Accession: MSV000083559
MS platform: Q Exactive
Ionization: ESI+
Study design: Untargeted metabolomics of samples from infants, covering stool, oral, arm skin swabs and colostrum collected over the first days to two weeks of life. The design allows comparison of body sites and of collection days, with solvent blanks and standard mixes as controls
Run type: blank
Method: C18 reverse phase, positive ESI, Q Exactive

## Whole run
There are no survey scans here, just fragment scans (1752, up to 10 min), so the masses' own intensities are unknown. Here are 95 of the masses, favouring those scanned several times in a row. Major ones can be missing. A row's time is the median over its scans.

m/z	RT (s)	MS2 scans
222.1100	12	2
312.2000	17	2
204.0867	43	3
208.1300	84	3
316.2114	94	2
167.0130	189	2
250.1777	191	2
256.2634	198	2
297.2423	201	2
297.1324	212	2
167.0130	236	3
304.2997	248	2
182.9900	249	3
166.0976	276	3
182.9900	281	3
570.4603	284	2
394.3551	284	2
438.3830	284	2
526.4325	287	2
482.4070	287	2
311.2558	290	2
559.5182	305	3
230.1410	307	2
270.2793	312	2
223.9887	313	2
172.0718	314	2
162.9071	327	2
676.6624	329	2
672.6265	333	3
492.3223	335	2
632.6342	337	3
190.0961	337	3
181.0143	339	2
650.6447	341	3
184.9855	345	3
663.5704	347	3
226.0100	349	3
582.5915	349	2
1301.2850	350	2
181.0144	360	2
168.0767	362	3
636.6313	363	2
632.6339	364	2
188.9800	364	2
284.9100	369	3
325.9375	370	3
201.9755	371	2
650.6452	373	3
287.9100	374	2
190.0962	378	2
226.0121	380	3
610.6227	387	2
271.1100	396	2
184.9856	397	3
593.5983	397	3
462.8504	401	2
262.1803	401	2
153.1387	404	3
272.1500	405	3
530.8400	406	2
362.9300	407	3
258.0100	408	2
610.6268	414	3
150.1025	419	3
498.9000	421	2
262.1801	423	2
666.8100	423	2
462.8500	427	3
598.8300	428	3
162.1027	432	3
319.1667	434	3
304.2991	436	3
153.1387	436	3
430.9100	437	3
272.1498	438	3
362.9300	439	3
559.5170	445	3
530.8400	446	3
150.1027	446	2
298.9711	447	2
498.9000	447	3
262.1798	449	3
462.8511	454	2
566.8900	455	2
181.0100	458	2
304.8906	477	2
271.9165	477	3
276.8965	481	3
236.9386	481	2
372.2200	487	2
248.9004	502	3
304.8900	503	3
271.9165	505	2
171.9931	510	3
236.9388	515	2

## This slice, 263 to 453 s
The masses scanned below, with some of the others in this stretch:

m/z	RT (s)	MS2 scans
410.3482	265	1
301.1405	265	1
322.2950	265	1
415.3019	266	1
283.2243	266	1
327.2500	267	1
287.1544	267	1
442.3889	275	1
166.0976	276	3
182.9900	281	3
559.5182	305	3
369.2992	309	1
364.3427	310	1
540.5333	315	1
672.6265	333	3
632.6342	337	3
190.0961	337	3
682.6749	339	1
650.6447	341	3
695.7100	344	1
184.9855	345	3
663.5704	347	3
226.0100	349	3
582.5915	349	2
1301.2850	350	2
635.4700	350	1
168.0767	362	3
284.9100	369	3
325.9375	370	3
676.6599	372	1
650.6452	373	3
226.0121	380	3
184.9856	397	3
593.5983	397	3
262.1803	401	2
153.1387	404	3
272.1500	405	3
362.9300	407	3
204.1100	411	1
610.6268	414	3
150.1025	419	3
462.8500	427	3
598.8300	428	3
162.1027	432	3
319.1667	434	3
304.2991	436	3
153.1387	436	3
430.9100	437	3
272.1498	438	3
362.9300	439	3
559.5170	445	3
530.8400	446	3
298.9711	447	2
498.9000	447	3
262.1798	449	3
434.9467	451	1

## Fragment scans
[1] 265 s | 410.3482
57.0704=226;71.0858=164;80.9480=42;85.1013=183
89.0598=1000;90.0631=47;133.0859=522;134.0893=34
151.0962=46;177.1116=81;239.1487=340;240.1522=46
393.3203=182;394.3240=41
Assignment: [M+NH4]+ of C21H44O6; a weak lead is 2-[2-[2-[2-(2-undecoxyethoxy)ethoxy]ethoxy]ethoxy]ethanol, CCCCCCCCCCCOCCOCCOCCOCCOCCO or something close to it. Confidence 0.65. Class: Organooxygen compounds.
Annotated peaks:
  57.0704 = C4H9+
  71.0858 = C5H11+
  85.1013 = C6H13+
  151.0962 = C6H15O4+
  239.1487 = C10H23O6+
  393.3203 = C21H45O6+ (NH3 lost)

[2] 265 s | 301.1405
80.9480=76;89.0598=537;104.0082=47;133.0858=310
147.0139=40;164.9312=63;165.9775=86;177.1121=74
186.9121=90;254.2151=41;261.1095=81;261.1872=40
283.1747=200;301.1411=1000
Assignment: Best ion formula, uncertain: C16H22NaO4+. This scan alone may not settle the call. Confidence 0.78.
Candidates for C16H22O4 [M+Na]+, with the chance of each:
  0.31 Dibutyl phthalate, CCCCOC(=O)c1ccccc1C(=O)OCCCC
  0.05 Diisobutyl phthalate, CC(C)COC(=O)c1ccccc1C(=O)OCC(C)C
  0.64 not listed
Annotated peaks:
  261.1095 = C13H18NaO4+ (C3H4 lost)
  301.1411 = C16H22NaO4+ precursor

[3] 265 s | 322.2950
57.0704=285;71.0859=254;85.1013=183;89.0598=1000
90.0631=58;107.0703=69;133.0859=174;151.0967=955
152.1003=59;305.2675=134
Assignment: Likely 2-[2-(2-undecoxyethoxy)ethoxy]ethanol, CCCCCCCCCCCOCCOCCOCCO or a close isomer (C17H36O4, [M+NH4]+). Confidence 0.72. Class: Organooxygen compounds.
Annotated peaks:
  57.0704 = C4H9+
  71.0859 = C5H11+
  85.1013 = C6H13+
  107.0703 = C4H11O3+
  151.0967 = C6H15O4+
  305.2675 = C17H37O4+ (NH3 lost)

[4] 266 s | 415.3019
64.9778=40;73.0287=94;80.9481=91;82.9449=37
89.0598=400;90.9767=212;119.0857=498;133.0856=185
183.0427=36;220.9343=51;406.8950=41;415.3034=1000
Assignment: Appears at about the same time as scan 1, and the two masses fit one molecule, C21H44O6, as [M+NH4]+ there and [M+Na]+ here. [M+Na]+ of C21H44O6; a weak lead is 2-[2-[2-[2-(2-undecoxyethoxy)ethoxy]ethoxy]ethoxy]ethanol, CCCCCCCCCCCOCCOCCOCCOCCOCCO or something close to it. Confidence 0.59. Class: Organooxygen compounds. Another ion of the same compound would help confirm this.
Annotated peaks:
  73.0287 = C3H5O2+
  119.0857 = C9H11+
  415.3034 = C21H44NaO6+ precursor

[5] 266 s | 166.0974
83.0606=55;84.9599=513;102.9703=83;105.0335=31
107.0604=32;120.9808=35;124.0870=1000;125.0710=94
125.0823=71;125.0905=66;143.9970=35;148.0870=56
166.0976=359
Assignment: Ion C8H12N3O+, likely [M+H]+ of C8H11N3O; structure open. Confidence 0.87.
Candidates for C8H11N3O [M+H]+, with the chance of each:
  0.08 N-(2,4-diaminophenyl)acetamide, CC(=O)Nc1ccc(N)cc1N
  0.05 CC(=O)Nc1cnc(C)nc1C (in silico)
  0.03 N-(2,5-dimethylpyrimidin-4-yl)acetamide, CC(=O)Nc1nc(C)ncc1C (in silico)
  0.84 not listed
Annotated peaks:
  83.0606 = C4H7N2+ (C4H5NO lost)
  124.0870 = C6H10N3+ (C2H2O lost)
  125.0710 = C6H9N2O+ (C2H3N lost)
  148.0870 = C8H10N3+ (H2O lost)
  166.0976 = C8H12N3O+ precursor

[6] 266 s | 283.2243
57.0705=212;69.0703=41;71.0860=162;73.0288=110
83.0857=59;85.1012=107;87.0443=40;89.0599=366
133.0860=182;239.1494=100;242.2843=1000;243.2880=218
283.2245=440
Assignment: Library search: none. Formula: undetermined. Low-mass fragments fit 89.0599 C4H9O2+, 85.1012 C6H13+, 83.0857 C6H11+, 73.0288 C3H5O2+, 71.0860 C5H11+, 57.0705 C4H9+. Commonly read as 89.0599 (polyethylene glycol unit), though other structures fit.

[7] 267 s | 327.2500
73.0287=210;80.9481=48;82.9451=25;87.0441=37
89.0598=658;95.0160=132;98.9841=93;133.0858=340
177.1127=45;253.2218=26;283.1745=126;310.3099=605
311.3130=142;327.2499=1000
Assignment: Comes out with scan 3, and the two masses fit one molecule, C17H36O4, as [M+NH4]+ there and [M+Na]+ here. [M+Na]+ of C17H36O4; a weak lead is 2-[2-(2-undecoxyethoxy)ethoxy]ethanol, CCCCCCCCCCCOCCOCCOCCO or something close to it. Confidence 0.67. Class: Organooxygen compounds. Another ion of the same compound would help confirm this.
Annotated peaks:
  73.0287 = C3H5O2+
  87.0441 = C4H7O2+
  327.2499 = C17H36NaO4+ precursor

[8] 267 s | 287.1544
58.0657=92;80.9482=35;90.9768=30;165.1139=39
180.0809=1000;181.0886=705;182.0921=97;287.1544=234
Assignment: Ion C20H19N2+, likely [M+H]+ of C20H18N2; structure open. Confidence 0.71.
Annotated peaks:
  58.0657 = C3H8N+
  180.0809 = C13H10N+
  181.0886 = C13H11N+•
  287.1544 = C20H19N2+ precursor

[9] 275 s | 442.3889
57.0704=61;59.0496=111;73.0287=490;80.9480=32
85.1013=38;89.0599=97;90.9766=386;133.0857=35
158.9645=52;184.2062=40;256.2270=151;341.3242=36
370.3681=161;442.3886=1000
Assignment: Best ion formula, uncertain: C26H52NO4+. This scan alone may not settle the call. Confidence 0.85.
Annotated peaks:
  57.0704 = C4H9+
  59.0496 = C3H7O+
  73.0287 = C3H5O2+
  85.1013 = C6H13+
  184.2062 = C12H26N+
  256.2270 = C15H30NO2+
  370.3681 = C23H48NO2+ (C3H4O2 lost)
  442.3886 = C26H52NO4+ precursor

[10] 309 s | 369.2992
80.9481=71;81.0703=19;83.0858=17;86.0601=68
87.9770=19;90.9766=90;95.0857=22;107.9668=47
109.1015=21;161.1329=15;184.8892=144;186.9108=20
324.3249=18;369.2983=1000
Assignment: Best ion formula, uncertain: C22H41O4+. This scan alone may not settle the call.

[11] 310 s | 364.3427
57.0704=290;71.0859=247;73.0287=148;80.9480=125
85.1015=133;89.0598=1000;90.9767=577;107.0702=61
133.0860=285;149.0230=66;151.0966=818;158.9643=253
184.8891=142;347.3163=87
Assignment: [M+NH4]+ of C20H42O4; a weak lead is 2-[2-(2-tetradecoxyethoxy)ethoxy]ethanol, CCCCCCCCCCCCCCOCCOCCOCCO or something close to it. Confidence 0.57.
Annotated peaks:
  57.0704 = C4H9+
  71.0859 = C5H11+
  73.0287 = C3H5O2+
  85.1015 = C6H13+
  107.0702 = C4H11O3+
  151.0966 = C6H15O4+
  347.3163 = C20H43O4+ (NH3 lost)

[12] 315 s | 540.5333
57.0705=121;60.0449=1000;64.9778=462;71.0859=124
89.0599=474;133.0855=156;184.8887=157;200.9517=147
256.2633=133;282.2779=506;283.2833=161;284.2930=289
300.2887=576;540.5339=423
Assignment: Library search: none. Formula: undetermined. Low-mass fragments fit 89.0599 C4H9O2+, 71.0859 C5H11+, 60.0449 C2H6NO+, 57.0705 C4H9+. Commonly read as 89.0599 (polyethylene glycol unit), though other structures fit.

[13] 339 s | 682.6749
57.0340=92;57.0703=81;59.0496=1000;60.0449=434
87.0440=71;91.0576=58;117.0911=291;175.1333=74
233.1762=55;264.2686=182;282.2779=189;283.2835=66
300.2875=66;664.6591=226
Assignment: Best ion formula, uncertain: C43H88NO4+. This scan alone may not settle the call. Confidence 0.55.
Annotated peaks:
  57.0340 = C3H5O+
  57.0703 = C4H9+
  59.0496 = C3H7O+
  60.0449 = C2H6NO+
  87.0440 = C4H7O2+
  117.0911 = C6H13O2+
  175.1333 = C9H19O3+
  233.1762 = C12H25O4+
  264.2686 = C18H34N+
  282.2779 = C18H36NO+
  664.6591 = C43H86NO3+ (H2O lost)

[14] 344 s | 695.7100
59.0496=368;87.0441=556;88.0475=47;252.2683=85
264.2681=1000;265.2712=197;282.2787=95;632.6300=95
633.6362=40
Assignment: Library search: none. Formula: undetermined. Low-mass fragments fit 87.0441 C4H7O2+, 59.0496 C3H7O+.

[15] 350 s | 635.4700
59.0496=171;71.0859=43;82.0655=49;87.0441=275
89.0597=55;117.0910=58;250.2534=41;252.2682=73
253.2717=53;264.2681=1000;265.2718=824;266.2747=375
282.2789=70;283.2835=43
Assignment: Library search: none. Formula: undetermined. Low-mass fragments fit 89.0597 C4H9O2+, 87.0441 C4H7O2+, 59.0496 C3H7O+.

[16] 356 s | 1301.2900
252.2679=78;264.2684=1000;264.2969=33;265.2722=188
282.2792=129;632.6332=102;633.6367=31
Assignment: Best ion formula, uncertain: C84H167N2O6+. What was isolated is the M+1 isotope of that ion. Confidence 0.82.

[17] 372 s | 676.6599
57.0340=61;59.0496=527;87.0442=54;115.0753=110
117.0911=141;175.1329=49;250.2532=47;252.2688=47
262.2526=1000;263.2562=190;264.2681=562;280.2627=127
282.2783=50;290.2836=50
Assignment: [M+H]+ of Cer 44:2;O2, C44H85NO3 (rule-based lipid annotation).
Annotated peaks:
  57.0340 = C3H5O+
  59.0496 = C3H7O+
  87.0442 = C4H7O2+
  115.0753 = C6H11O2+
  117.0911 = C6H13O2+
  175.1329 = C9H19O3+
  250.2532 = C17H32N+
  252.2688 = C17H34N+
  262.2526 = C18H32N+
  264.2681 = C18H34N+
  280.2627 = C18H34NO+
  282.2783 = C18H36NO+
  290.2836 = C20H36N+

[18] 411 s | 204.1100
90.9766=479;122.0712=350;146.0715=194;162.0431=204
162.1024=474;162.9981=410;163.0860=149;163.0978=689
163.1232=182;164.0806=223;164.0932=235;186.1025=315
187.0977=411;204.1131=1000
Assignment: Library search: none. Formula: undetermined. Low-mass fragments fit 162.1024 C9H12N3+.

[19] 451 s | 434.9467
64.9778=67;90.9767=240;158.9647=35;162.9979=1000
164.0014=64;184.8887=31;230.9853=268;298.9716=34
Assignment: Likely inorganic or metal-containing ion. Confidence 0.80.

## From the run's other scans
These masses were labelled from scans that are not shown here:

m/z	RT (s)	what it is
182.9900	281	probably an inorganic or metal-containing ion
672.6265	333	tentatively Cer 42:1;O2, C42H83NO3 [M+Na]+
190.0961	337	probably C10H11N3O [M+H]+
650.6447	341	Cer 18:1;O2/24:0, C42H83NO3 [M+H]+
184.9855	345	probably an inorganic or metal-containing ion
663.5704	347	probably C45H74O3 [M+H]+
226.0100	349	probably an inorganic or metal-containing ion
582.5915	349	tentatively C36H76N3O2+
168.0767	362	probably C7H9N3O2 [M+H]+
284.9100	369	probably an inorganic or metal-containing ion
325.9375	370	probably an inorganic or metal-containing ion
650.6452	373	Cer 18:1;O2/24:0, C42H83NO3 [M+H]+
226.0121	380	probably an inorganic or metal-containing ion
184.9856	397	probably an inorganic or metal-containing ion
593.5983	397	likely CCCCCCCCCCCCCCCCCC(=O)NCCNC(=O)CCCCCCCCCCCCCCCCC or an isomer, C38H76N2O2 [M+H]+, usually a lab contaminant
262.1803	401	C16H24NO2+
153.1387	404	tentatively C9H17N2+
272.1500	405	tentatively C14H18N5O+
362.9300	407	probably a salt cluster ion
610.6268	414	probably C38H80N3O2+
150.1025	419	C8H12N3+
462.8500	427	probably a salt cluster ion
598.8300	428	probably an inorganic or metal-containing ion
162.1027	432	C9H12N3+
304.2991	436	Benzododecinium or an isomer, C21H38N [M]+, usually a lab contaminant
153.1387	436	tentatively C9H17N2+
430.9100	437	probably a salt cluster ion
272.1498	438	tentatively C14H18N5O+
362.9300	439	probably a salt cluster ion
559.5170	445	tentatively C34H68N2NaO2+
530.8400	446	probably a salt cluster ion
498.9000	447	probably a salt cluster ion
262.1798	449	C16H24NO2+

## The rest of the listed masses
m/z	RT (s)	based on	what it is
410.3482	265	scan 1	tentatively 2-[2-[2-[2-(2-undecoxyethoxy)ethoxy]ethoxy]ethoxy]ethanol or an isomer, C21H44O6 [M+NH4]+, usually a lab contaminant
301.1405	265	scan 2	tentatively C16H22NaO4+
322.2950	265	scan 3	likely 2-[2-(2-undecoxyethoxy)ethoxy]ethanol or an isomer, C17H36O4 [M+NH4]+, usually a lab contaminant
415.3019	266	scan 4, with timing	probably [M+Na]+ of the molecule that gives 410.3482 (C21H44O6), usually a lab contaminant
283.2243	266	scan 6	unassigned
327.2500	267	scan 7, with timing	probably [M+Na]+ of the molecule that gives 322.2950 (likely 2-[2-(2-undecoxyethoxy)ethoxy]ethanol or an isomer), usually a lab contaminant
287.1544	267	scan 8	probably C20H18N2 [M+H]+
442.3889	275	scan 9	tentatively C26H52NO4+
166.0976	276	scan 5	probably C8H11N3O [M+H]+
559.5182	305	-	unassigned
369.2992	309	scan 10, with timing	tentatively C22H41O4+, though it may just be [M+Na]+ of the molecule that gives 364.3427 (tentatively 2-[2-(2-tetradecoxyethoxy)ethoxy]ethanol or an isomer), usually a lab contaminant
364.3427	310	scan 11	tentatively 2-[2-(2-tetradecoxyethoxy)ethoxy]ethanol or an isomer, C20H42O4 [M+NH4]+, usually a lab contaminant
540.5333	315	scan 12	unassigned
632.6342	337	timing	probably [M+H-H2O]+ of the molecule that gives 650.6447 (Cer 18:1;O2/24:0)
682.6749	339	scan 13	tentatively C43H88NO4+
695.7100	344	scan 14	unassigned
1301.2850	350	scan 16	perhaps an isotope peak of C84H167N2O6+
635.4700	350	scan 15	unassigned
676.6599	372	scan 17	Cer 44:2;O2, C44H85NO3 [M+H]+
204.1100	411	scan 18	unassigned
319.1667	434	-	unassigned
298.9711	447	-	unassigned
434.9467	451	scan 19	probably an inorganic or metal-containing ion

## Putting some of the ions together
- At 265 s, 2 masses probably come from one molecule, tentatively 2-[2-[2-[2-(2-undecoxyethoxy)ethoxy]ethoxy]ethoxy]ethanol or an isomer (C21H44O6), usually a lab contaminant: 410.3482 [M+NH4]+ and 415.3019 [M+Na]+.
- At 265 s, 2 masses probably come from one molecule, likely 2-[2-(2-undecoxyethoxy)ethoxy]ethanol or an isomer (C17H36O4), usually a lab contaminant: 322.2950 [M+NH4]+ and 327.2500 [M+Na]+.
- At 341 s, 2 masses probably come from one molecule, Cer 18:1;O2/24:0 (C42H83NO3): 650.6447 [M+H]+ and 632.6342 [M+H-H2O]+.